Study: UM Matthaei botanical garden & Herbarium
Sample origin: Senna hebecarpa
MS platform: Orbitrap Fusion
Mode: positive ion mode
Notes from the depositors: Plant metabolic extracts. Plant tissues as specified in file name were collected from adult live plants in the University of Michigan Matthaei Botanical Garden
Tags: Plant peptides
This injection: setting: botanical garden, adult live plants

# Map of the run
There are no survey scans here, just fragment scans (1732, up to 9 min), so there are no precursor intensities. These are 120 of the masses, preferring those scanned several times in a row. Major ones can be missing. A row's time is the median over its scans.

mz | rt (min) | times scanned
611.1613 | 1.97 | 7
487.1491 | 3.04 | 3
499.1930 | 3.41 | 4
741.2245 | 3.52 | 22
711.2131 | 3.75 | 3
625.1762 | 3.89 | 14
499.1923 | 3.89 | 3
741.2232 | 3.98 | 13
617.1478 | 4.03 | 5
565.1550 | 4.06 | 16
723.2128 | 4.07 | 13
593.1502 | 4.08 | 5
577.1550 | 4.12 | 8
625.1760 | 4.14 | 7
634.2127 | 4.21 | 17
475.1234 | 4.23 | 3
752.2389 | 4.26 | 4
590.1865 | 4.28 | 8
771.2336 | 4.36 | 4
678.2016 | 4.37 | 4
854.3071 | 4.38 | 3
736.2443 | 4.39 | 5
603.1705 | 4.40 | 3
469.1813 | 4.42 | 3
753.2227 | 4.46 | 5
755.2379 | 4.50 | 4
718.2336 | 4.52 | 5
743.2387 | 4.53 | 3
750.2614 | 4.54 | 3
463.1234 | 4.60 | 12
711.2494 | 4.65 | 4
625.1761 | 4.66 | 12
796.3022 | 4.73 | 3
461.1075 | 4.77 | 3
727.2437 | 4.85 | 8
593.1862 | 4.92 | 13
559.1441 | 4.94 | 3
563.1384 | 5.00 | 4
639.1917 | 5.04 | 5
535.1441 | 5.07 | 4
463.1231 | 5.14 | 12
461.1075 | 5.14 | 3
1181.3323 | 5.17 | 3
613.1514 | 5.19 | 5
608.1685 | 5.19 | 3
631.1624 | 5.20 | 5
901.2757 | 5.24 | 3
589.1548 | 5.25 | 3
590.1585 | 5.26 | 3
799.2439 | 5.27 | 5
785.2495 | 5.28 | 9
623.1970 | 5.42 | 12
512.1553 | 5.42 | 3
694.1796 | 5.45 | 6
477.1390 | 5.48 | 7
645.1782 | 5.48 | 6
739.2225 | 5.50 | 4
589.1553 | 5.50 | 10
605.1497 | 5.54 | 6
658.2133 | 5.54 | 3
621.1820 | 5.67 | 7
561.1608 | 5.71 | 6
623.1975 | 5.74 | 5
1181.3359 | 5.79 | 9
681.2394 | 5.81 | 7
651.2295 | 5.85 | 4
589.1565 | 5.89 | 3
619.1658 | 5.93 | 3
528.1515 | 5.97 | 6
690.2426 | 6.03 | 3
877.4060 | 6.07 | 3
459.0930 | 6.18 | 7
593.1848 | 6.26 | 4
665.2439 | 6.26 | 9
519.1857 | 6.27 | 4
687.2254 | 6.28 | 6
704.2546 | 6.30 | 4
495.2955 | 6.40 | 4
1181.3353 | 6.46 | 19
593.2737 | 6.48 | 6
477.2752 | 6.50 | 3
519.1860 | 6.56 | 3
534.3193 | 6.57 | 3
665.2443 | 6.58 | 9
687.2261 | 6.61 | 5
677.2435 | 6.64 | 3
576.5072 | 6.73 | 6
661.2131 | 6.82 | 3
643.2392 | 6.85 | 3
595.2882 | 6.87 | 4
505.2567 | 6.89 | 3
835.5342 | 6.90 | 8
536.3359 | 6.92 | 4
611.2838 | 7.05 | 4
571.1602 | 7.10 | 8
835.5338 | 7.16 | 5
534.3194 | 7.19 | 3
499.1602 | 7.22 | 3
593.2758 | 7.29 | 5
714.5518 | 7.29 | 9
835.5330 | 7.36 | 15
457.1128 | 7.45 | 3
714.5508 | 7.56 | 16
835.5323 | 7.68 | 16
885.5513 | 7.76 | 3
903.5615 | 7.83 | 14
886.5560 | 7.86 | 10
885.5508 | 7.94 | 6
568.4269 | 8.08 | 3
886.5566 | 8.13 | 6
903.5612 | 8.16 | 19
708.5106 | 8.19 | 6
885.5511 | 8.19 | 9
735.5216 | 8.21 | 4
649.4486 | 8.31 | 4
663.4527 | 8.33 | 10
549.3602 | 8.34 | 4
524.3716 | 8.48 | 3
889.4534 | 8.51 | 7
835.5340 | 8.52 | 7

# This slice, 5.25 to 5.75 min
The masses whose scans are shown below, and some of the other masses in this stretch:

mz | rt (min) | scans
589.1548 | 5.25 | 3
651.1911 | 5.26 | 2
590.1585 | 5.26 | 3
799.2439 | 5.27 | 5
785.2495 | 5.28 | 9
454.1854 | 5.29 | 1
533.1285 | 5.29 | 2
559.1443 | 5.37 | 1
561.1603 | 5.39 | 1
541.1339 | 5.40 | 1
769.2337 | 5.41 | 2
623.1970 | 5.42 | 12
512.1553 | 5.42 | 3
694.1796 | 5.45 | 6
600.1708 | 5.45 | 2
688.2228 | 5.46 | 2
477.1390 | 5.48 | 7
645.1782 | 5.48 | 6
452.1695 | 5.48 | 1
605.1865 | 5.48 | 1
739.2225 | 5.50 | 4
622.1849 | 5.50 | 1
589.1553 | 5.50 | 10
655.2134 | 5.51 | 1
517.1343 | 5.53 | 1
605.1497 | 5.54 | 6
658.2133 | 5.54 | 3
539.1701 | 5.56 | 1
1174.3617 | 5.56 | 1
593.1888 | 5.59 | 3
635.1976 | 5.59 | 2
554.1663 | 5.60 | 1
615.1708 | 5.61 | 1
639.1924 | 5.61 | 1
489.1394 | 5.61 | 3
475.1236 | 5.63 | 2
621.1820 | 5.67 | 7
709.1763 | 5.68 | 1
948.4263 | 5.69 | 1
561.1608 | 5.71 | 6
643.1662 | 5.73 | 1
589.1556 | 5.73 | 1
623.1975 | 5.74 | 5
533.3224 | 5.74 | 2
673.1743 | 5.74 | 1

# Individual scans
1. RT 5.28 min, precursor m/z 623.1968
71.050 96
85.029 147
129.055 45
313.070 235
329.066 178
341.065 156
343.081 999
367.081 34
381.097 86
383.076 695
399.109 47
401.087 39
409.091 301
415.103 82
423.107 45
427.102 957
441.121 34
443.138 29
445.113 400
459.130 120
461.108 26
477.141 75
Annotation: Ion C29H35O15+, likely [M+H]+ of C29H34O15; structure open. This scan alone may not settle the call.
Peaks:
71.050 C4H7O+
85.029 C4H5O2+
129.055 C6H9O3+
313.070 C17H13O6+
329.066 C17H13O7+
341.065 C18H13O7+
343.081 C18H15O7+
381.097 C21H17O7+
383.076 C20H15O8+
399.109 C21H19O8+
415.103 C21H19O9+
427.102 C22H19O9+
445.113 C22H21O10+
459.130 C23H23O10+
477.141 C23H25O11+

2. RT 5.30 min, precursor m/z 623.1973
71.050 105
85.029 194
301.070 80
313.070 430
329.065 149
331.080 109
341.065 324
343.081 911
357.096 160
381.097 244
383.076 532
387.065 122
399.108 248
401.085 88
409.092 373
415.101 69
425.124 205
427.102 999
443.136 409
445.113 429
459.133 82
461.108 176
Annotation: Ion C29H35O15+, likely [M+H]+ of C29H34O15; structure open. This scan alone may not settle the call.
Peaks:
71.050 C4H7O+
85.029 C4H5O2+
301.070 C16H13O6+
313.070 C17H13O6+
329.065 C17H13O7+
331.080 C17H15O7+
341.065 C18H13O7+
343.081 C18H15O7+
357.096 C19H17O7+
381.097 C21H17O7+
383.076 C20H15O8+
399.108 C21H19O8+
401.085 C20H17O9+
415.101 C21H19O9+
425.124 C23H21O8+
427.102 C22H19O9+
443.136 C23H23O9+
445.113 C22H21O10+
459.133 C16H27O15+
461.108 C22H21O11+

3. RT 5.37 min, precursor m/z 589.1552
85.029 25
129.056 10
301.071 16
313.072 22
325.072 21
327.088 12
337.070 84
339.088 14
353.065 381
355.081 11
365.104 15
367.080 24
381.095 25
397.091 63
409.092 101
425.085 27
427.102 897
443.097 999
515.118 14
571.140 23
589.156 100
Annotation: Ion formula C28H29O14+; adduct and structure open.
Peaks:
337.070 C19H13O6+
353.065 C19H13O7+
397.091 C21H17O8+
409.092 C22H17O8+
427.102 C22H19O9+
443.097 C22H19O10+
589.156 precursor

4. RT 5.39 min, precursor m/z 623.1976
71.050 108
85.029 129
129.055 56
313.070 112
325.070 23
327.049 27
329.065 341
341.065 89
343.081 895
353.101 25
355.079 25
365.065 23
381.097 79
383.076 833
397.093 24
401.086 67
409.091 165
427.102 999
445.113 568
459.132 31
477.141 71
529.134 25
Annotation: Ion C29H35O15+, likely [M+H]+ of C29H34O15; structure open. Likely class: Flavonoids.
Peaks:
71.050 C4H7O+
85.029 C4H5O2+
129.055 C6H9O3+
313.070 C17H13O6+
329.065 C17H13O7+
341.065 C18H13O7+
343.081 C18H15O7+
381.097 C21H17O7+
383.076 C20H15O8+
401.086 C20H17O9+
427.102 C22H19O9+
445.113 C22H21O10+
477.141 C23H25O11+

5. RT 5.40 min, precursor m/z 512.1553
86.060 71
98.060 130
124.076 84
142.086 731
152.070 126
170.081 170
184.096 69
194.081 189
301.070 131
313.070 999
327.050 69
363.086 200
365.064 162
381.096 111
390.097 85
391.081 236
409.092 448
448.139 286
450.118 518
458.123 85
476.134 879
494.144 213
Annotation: Ion formula probably C26H26NO10+.
Peaks:
86.060 C4H8NO+
98.060 C5H8NO+
124.076 C7H10NO+
142.086 C7H12NO2+
152.070 C8H10NO2+
170.081 C8H12NO3+
184.096 C9H14NO3+
194.081 C10H12NO3+
301.070 C16H13O6+
313.070 C17H13O6+
327.050 C17H11O7+
363.086 C21H15O6+
365.064 C20H13O7+
381.096 C21H17O7+
390.097 C22H16NO6+
391.081 C22H15O7+
409.092 C22H17O8+
448.139 C25H22NO7+
450.118 C24H20NO8+
458.123 C26H20NO7+
476.134 C26H22NO8+
494.144 C26H24NO9+

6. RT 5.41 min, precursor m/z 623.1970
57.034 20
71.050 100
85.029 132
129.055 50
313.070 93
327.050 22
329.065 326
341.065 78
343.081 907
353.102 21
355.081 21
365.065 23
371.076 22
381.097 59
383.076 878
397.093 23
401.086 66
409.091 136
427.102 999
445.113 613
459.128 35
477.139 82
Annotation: Ion formula C29H35O15+; adduct and structure open. Another ion of the same compound would help confirm this.
Peaks:
71.050 C4H7O+
85.029 C4H5O2+
129.055 C6H9O3+
313.070 C17H13O6+
329.065 C17H13O7+
341.065 C18H13O7+
343.081 C18H15O7+
381.097 C21H17O7+
383.076 C20H15O8+
401.086 C20H17O9+
427.102 C22H19O9+
445.113 C22H21O10+
477.139 C23H25O11+

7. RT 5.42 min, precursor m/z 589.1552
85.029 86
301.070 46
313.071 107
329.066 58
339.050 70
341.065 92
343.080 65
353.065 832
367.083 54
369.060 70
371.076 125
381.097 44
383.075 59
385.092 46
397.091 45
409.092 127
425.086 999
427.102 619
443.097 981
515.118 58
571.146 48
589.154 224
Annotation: Ion C28H29O14+, likely [M+H]+ of C28H28O14; structure open. Likely class: Flavonoids.
Peaks:
85.029 C4H5O2+
301.070 C16H13O6+
313.071 C17H13O6+
329.066 C17H13O7+
339.050 C18H11O7+
341.065 C18H13O7+
343.080 C18H15O7+
353.065 C19H13O7+
367.083 C20H15O7+
369.060 C19H13O8+
371.076 C19H15O8+
381.097 C21H17O7+
383.075 C20H15O8+
385.092 C20H17O8+
397.091 C21H17O8+
409.092 C22H17O8+
425.086 C22H17O9+
427.102 C22H19O9+
443.097 C22H19O10+
515.118 C25H23O12+
571.146 C28H27O13+
589.154 precursor

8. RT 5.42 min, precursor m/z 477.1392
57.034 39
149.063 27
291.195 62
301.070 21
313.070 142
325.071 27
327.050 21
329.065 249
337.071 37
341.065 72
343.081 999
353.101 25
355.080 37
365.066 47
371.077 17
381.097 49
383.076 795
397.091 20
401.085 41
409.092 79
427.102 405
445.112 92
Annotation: Ion formula C23H25O11+; adduct and structure open.
Peaks:
313.070 C17H13O6+
329.065 C17H13O7+
341.065 C18H13O7+
343.081 C18H15O7+
365.066 C20H13O7+
381.097 C21H17O7+
383.076 C20H15O8+
401.085 C20H17O9+
409.092 C22H17O8+
427.102 C22H19O9+
445.112 C22H21O10+

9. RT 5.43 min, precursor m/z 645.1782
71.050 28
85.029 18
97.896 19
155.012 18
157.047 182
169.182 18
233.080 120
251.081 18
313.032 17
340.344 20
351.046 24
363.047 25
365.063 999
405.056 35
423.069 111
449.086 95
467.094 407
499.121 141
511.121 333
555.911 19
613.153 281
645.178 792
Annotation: Elutes with scan 1, and the two masses fit one molecule, C29H34O15, as [M+H]+ there and [M+Na]+ here. The ion is then C29H34NaO15+.
Peaks:
157.047 C5H10NaO4+
233.080 C13H13O4+
365.063 C18H14NaO7+
423.069 C20H16NaO9+
449.086 C22H18NaO9+
467.094 C22H20NaO10+
499.121 C23H24NaO11+
511.121 C24H24NaO11+
613.153 C28H30NaO14+
645.178 precursor

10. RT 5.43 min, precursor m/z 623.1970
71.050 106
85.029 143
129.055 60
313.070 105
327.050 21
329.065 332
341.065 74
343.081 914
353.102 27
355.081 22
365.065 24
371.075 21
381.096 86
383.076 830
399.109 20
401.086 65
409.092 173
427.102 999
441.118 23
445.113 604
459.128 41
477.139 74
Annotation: Ion C29H35O15+, likely [M+H]+ of C29H34O15; structure open. Likely class: Flavonoids.
Peaks:
71.050 C4H7O+
85.029 C4H5O2+
129.055 C6H9O3+
313.070 C17H13O6+
329.065 C17H13O7+
341.065 C18H13O7+
343.081 C18H15O7+
381.096 C21H17O7+
383.076 C20H15O8+
401.086 C20H17O9+
427.102 C22H19O9+
445.113 C22H21O10+
459.128 C23H23O10+
477.139 C23H25O11+

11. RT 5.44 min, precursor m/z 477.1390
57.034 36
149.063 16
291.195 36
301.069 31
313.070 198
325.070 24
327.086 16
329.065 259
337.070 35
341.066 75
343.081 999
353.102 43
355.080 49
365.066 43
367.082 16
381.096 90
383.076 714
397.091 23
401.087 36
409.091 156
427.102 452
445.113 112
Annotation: Ion formula C23H25O11+; adduct and structure open. Likely class: Flavonoids.
Peaks:
313.070 C17H13O6+
329.065 C17H13O7+
341.066 C18H13O7+
343.081 C18H15O7+
353.102 C20H17O6+
355.080 C19H15O7+
365.066 C20H13O7+
381.096 C21H17O7+
383.076 C20H15O8+
409.091 C22H17O8+
427.102 C22H19O9+
445.113 C22H21O10+

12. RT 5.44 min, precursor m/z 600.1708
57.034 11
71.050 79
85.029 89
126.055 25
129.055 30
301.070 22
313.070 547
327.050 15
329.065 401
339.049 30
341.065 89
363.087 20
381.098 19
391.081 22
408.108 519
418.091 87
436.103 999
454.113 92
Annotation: Ion formula probably C29H30NO13+. Another ion of the same compound would help confirm this.
Peaks:
71.050 C4H7O+
85.029 C4H5O2+
313.070 C17H13O6+
329.065 C17H13O7+
341.065 C18H13O7+
408.108 C22H18NO7+
418.091 C23H16NO7+
436.103 C23H18NO8+
454.113 C23H20NO9+

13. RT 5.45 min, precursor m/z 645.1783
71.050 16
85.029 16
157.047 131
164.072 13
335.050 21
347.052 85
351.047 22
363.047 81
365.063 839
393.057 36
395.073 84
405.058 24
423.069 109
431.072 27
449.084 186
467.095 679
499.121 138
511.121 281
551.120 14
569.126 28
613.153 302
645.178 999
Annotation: Comes out with scan 1, and together they fit one molecule, C29H34O15, as [M+H]+ there and [M+Na]+ here. That would make the ion C29H34NaO15+.
Peaks:
157.047 C5H10NaO4+
347.052 C18H12NaO6+
363.047 C18H12NaO7+
365.063 C18H14NaO7+
393.057 C19H14NaO8+
395.073 C19H16NaO8+
423.069 C20H16NaO9+
449.084 C22H18NaO9+
467.095 C22H20NaO10+
499.121 C23H24NaO11+
511.121 C24H24NaO11+
613.153 C28H30NaO14+
645.178 precursor

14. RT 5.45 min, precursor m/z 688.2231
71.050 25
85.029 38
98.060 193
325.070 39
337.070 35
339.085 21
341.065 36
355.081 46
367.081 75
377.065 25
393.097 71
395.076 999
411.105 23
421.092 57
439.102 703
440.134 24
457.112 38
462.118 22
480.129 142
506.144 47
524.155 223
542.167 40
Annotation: Ion formula probably C33H38NO15+.
Peaks:
98.060 C5H8NO+
355.081 C19H15O7+
367.081 C20H15O7+
393.097 C22H17O7+
395.076 C21H15O8+
421.092 C23H17O8+
439.102 C23H19O9+
480.129 C25H22NO9+
506.144 C27H24NO9+
524.155 C27H26NO10+

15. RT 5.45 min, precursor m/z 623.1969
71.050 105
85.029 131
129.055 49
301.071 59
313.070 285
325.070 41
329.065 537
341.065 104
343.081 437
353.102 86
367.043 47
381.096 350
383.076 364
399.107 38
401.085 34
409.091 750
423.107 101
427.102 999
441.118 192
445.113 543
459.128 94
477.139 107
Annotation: Ion C29H35O15+, likely [M+H]+ of C29H34O15; structure open. Likely class: Flavonoids.
Peaks:
71.050 C4H7O+
85.029 C4H5O2+
129.055 C6H9O3+
301.071 C16H13O6+
313.070 C17H13O6+
325.070 C18H13O6+
329.065 C17H13O7+
341.065 C18H13O7+
343.081 C18H15O7+
353.102 C20H17O6+
381.096 C21H17O7+
383.076 C20H15O8+
427.102 C22H19O9+
441.118 C23H21O9+
445.113 C22H21O10+
459.128 C23H23O10+
477.139 C23H25O11+

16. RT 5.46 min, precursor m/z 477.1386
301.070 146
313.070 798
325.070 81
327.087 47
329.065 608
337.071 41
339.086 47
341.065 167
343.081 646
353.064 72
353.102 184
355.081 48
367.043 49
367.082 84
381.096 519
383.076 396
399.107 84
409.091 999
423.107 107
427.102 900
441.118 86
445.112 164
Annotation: Ion formula C23H25O11+; adduct and structure open. Likely class: Flavonoids.
Peaks:
301.070 C16H13O6+
313.070 C17H13O6+
325.070 C18H13O6+
327.087 C18H15O6+
329.065 C17H13O7+
339.086 C19H15O6+
341.065 C18H13O7+
343.081 C18H15O7+
353.102 C20H17O6+
355.081 C19H15O7+
367.082 C20H15O7+
381.096 C21H17O7+
383.076 C20H15O8+
399.107 C21H19O8+
409.091 C22H17O8+
423.107 C23H19O8+
427.102 C22H19O9+
441.118 C23H21O9+
445.112 C22H21O10+

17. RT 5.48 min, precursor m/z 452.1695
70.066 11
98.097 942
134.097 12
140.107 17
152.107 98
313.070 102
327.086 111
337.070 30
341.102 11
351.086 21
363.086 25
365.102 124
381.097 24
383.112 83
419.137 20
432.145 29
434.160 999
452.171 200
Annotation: Ion formula probably C25H26NO7+.
Candidates for C25H25NO7 [M+H]+, with the chance of each:
COc1c2c(cc3oc4c(c(=O)c13)C(c1ccc(NO)cc1)C=CC4O)OC(C(C)(C)O)C2 (17%)
none of these (83%)
Peaks:
98.097 C6H12N+
152.107 C9H14NO+
313.070 C17H13O6+
327.086 C18H15O6+
365.102 C21H17O6+
383.112 C21H19O7+
434.160 C25H24NO6+
452.171 precursor

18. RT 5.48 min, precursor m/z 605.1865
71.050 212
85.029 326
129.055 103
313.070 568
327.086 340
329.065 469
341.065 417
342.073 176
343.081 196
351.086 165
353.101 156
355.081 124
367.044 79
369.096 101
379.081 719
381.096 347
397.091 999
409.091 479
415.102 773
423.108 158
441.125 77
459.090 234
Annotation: Ion C29H33O14+, likely [M+H]+ of C29H32O14; structure open.
Peaks:
71.050 C4H7O+
85.029 C4H5O2+
129.055 C6H9O3+
313.070 C17H13O6+
327.086 C18H15O6+
329.065 C17H13O7+
341.065 C18H13O7+
342.073 C18H14O7+•
343.081 C18H15O7+
351.086 C20H15O6+
353.101 C20H17O6+
355.081 C19H15O7+
367.044 C19H11O8+
369.096 C20H17O7+
379.081 C21H15O7+
381.096 C21H17O7+
397.091 C21H17O8+
409.091 C22H17O8+
415.102 C21H19O9+
423.108 C23H19O8+
441.125 C16H25O14+

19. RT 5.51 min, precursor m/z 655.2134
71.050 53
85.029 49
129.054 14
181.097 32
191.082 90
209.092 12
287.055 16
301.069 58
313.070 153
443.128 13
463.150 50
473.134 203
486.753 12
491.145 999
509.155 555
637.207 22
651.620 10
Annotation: Mass differences fit C6H10O4 to 509.155. Low-mass fragments fit 71.050 C4H7O+. Tentative formulas, best first: C32H35N2O13+ 0.31. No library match.

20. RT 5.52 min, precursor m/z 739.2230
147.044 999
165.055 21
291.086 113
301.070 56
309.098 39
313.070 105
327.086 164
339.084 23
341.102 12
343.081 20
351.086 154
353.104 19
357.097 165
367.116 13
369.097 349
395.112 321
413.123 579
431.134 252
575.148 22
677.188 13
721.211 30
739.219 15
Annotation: Ion C37H39O16+, likely [M+H]+ of C37H38O16; structure open. Likely class: Flavonoids.
Peaks:
147.044 C9H7O2+
291.086 C15H15O6+
301.070 C16H13O6+
313.070 C17H13O6+
327.086 C18H15O6+
351.086 C20H15O6+
357.097 C19H17O7+
369.097 C20H17O7+
395.112 C22H19O7+
413.123 C22H21O8+
431.134 C22H23O9+
739.219 precursor

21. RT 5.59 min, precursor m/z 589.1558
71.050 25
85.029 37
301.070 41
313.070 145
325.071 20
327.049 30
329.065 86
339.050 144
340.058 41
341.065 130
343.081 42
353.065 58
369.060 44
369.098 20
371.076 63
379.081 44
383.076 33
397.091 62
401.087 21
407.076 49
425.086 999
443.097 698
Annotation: Ion C28H29O14+, likely [M+H]+ of C28H28O14; structure open. Likely class: Flavonoids.
Peaks:
301.070 C16H13O6+
313.070 C17H13O6+
329.065 C17H13O7+
339.050 C18H11O7+
341.065 C18H13O7+
343.081 C18H15O7+
353.065 C19H13O7+
369.060 C19H13O8+
371.076 C19H15O8+
379.081 C21H15O7+
397.091 C21H17O8+
407.076 C22H15O8+
425.086 C22H17O9+
443.097 C22H19O10+

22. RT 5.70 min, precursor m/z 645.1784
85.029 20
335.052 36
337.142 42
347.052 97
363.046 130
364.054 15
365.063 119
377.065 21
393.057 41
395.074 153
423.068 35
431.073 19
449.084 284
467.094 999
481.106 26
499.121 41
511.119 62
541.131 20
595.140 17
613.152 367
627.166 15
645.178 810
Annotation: This mass peaks at the same time as that of scan 1, and together they fit one molecule, C29H34O15, as [M+H]+ there and [M+Na]+ here. So this ion is probably C29H34NaO15+.
Peaks:
337.142 C19H22NaO4+
347.052 C18H12NaO6+
363.046 C18H12NaO7+
365.063 C18H14NaO7+
393.057 C19H14NaO8+
395.074 C19H16NaO8+
449.084 C22H18NaO9+
467.094 C22H20NaO10+
499.121 C23H24NaO11+
511.119 C24H24NaO11+
613.152 C28H30NaO14+
645.178 precursor

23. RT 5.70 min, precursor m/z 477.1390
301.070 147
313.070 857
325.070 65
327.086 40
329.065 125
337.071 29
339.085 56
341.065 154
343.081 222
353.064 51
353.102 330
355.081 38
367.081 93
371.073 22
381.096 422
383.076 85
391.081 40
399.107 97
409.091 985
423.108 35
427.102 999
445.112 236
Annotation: Ion C23H25O11+, likely [M+H]+ of C23H24O11; structure open. Likely class: Flavonoids.
Peaks:
301.070 C16H13O6+
313.070 C17H13O6+
325.070 C18H13O6+
327.086 C18H15O6+
329.065 C17H13O7+
339.085 C19H15O6+
341.065 C18H13O7+
343.081 C18H15O7+
353.102 C20H17O6+
367.081 C20H15O7+
381.096 C21H17O7+
383.076 C20H15O8+
399.107 C21H19O8+
409.091 C22H17O8+
427.102 C22H19O9+
445.112 C22H21O10+

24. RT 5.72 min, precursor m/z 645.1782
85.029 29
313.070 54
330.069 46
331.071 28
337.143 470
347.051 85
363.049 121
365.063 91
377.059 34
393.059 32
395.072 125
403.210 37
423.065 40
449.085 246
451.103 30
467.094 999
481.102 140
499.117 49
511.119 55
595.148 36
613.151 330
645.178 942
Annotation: This mass peaks at the same time as that of scan 1, and the two masses fit one molecule, C29H34O15, as [M+H]+ there and [M+Na]+ here. That would make the ion C29H34NaO15+.
Peaks:
363.049 C18H12NaO7+
365.063 C18H14NaO7+
395.072 C19H16NaO8+
449.085 C22H18NaO9+
467.094 C22H20NaO10+
511.119 C24H24NaO11+
613.151 C28H30NaO14+
645.178 precursor

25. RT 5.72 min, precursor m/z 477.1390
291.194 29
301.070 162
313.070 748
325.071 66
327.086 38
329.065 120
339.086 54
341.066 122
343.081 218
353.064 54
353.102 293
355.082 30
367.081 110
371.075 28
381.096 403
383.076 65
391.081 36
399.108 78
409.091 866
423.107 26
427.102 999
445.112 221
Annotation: Ion C23H25O11+, likely [M+H]+ of C23H24O11; structure open. Likely class: Flavonoids.
Peaks:
301.070 C16H13O6+
313.070 C17H13O6+
325.071 C18H13O6+
329.065 C17H13O7+
339.086 C19H15O6+
341.066 C18H13O7+
343.081 C18H15O7+
353.102 C20H17O6+
367.081 C20H15O7+
381.096 C21H17O7+
383.076 C20H15O8+
399.108 C21H19O8+
409.091 C22H17O8+
427.102 C22H19O9+
445.112 C22H21O10+

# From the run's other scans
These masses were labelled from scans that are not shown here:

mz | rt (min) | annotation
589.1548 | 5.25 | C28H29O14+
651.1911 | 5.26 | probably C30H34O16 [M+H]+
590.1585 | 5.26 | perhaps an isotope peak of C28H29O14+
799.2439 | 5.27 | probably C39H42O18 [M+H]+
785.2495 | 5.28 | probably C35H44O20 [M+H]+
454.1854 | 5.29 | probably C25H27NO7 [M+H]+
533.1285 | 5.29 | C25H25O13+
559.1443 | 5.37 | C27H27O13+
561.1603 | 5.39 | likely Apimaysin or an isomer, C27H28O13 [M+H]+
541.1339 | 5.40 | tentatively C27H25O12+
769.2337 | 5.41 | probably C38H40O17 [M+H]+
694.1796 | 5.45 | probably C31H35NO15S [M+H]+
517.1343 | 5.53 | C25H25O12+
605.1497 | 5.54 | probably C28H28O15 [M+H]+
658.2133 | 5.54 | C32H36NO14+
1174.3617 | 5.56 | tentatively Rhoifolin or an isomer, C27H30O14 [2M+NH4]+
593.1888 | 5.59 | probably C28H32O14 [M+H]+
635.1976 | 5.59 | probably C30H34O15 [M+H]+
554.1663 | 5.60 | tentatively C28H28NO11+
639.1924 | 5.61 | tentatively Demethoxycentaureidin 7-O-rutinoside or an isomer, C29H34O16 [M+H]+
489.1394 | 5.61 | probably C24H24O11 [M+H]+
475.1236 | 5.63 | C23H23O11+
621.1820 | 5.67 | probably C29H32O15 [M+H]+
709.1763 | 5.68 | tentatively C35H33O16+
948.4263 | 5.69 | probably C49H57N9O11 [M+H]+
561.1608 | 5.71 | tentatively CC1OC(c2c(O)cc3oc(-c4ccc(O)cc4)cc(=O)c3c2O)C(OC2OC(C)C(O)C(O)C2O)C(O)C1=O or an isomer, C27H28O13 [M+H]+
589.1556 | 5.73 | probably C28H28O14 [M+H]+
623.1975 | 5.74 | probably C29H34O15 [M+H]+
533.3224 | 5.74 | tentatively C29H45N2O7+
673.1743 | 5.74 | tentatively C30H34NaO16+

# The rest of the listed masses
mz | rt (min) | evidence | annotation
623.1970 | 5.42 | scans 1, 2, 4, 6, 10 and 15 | probably C29H34O15 [M+H]+
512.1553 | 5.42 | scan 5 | tentatively C26H26NO10+
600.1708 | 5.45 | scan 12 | tentatively C29H30NO13+
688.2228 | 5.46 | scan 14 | tentatively C33H38NO15+
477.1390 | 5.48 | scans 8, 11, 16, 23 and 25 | probably C23H24O11 [M+H]+
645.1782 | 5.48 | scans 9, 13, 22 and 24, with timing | probably [M+Na]+ of the molecule that gives 623.1970 (C29H34O15)
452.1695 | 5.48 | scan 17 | tentatively C25H26NO7+
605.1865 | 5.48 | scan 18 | probably C29H32O14 [M+H]+
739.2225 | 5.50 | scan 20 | probably C37H38O16 [M+H]+
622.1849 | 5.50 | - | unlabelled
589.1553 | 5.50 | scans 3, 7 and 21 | probably C28H28O14 [M+H]+
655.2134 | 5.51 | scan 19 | unlabelled
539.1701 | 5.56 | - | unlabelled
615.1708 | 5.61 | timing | probably [M+Na]+ of the molecule that gives 593.1888 (C28H32O14)
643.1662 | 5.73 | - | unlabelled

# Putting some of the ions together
- At 5.42 min, 2 masses probably come from one molecule, C29H34O15: 623.1970 [M+H]+ and 645.1782 [M+Na]+.
- At 5.59 min, 2 masses probably come from one molecule, C28H32O14: 593.1888 [M+H]+ and 615.1708 [M+Na]+.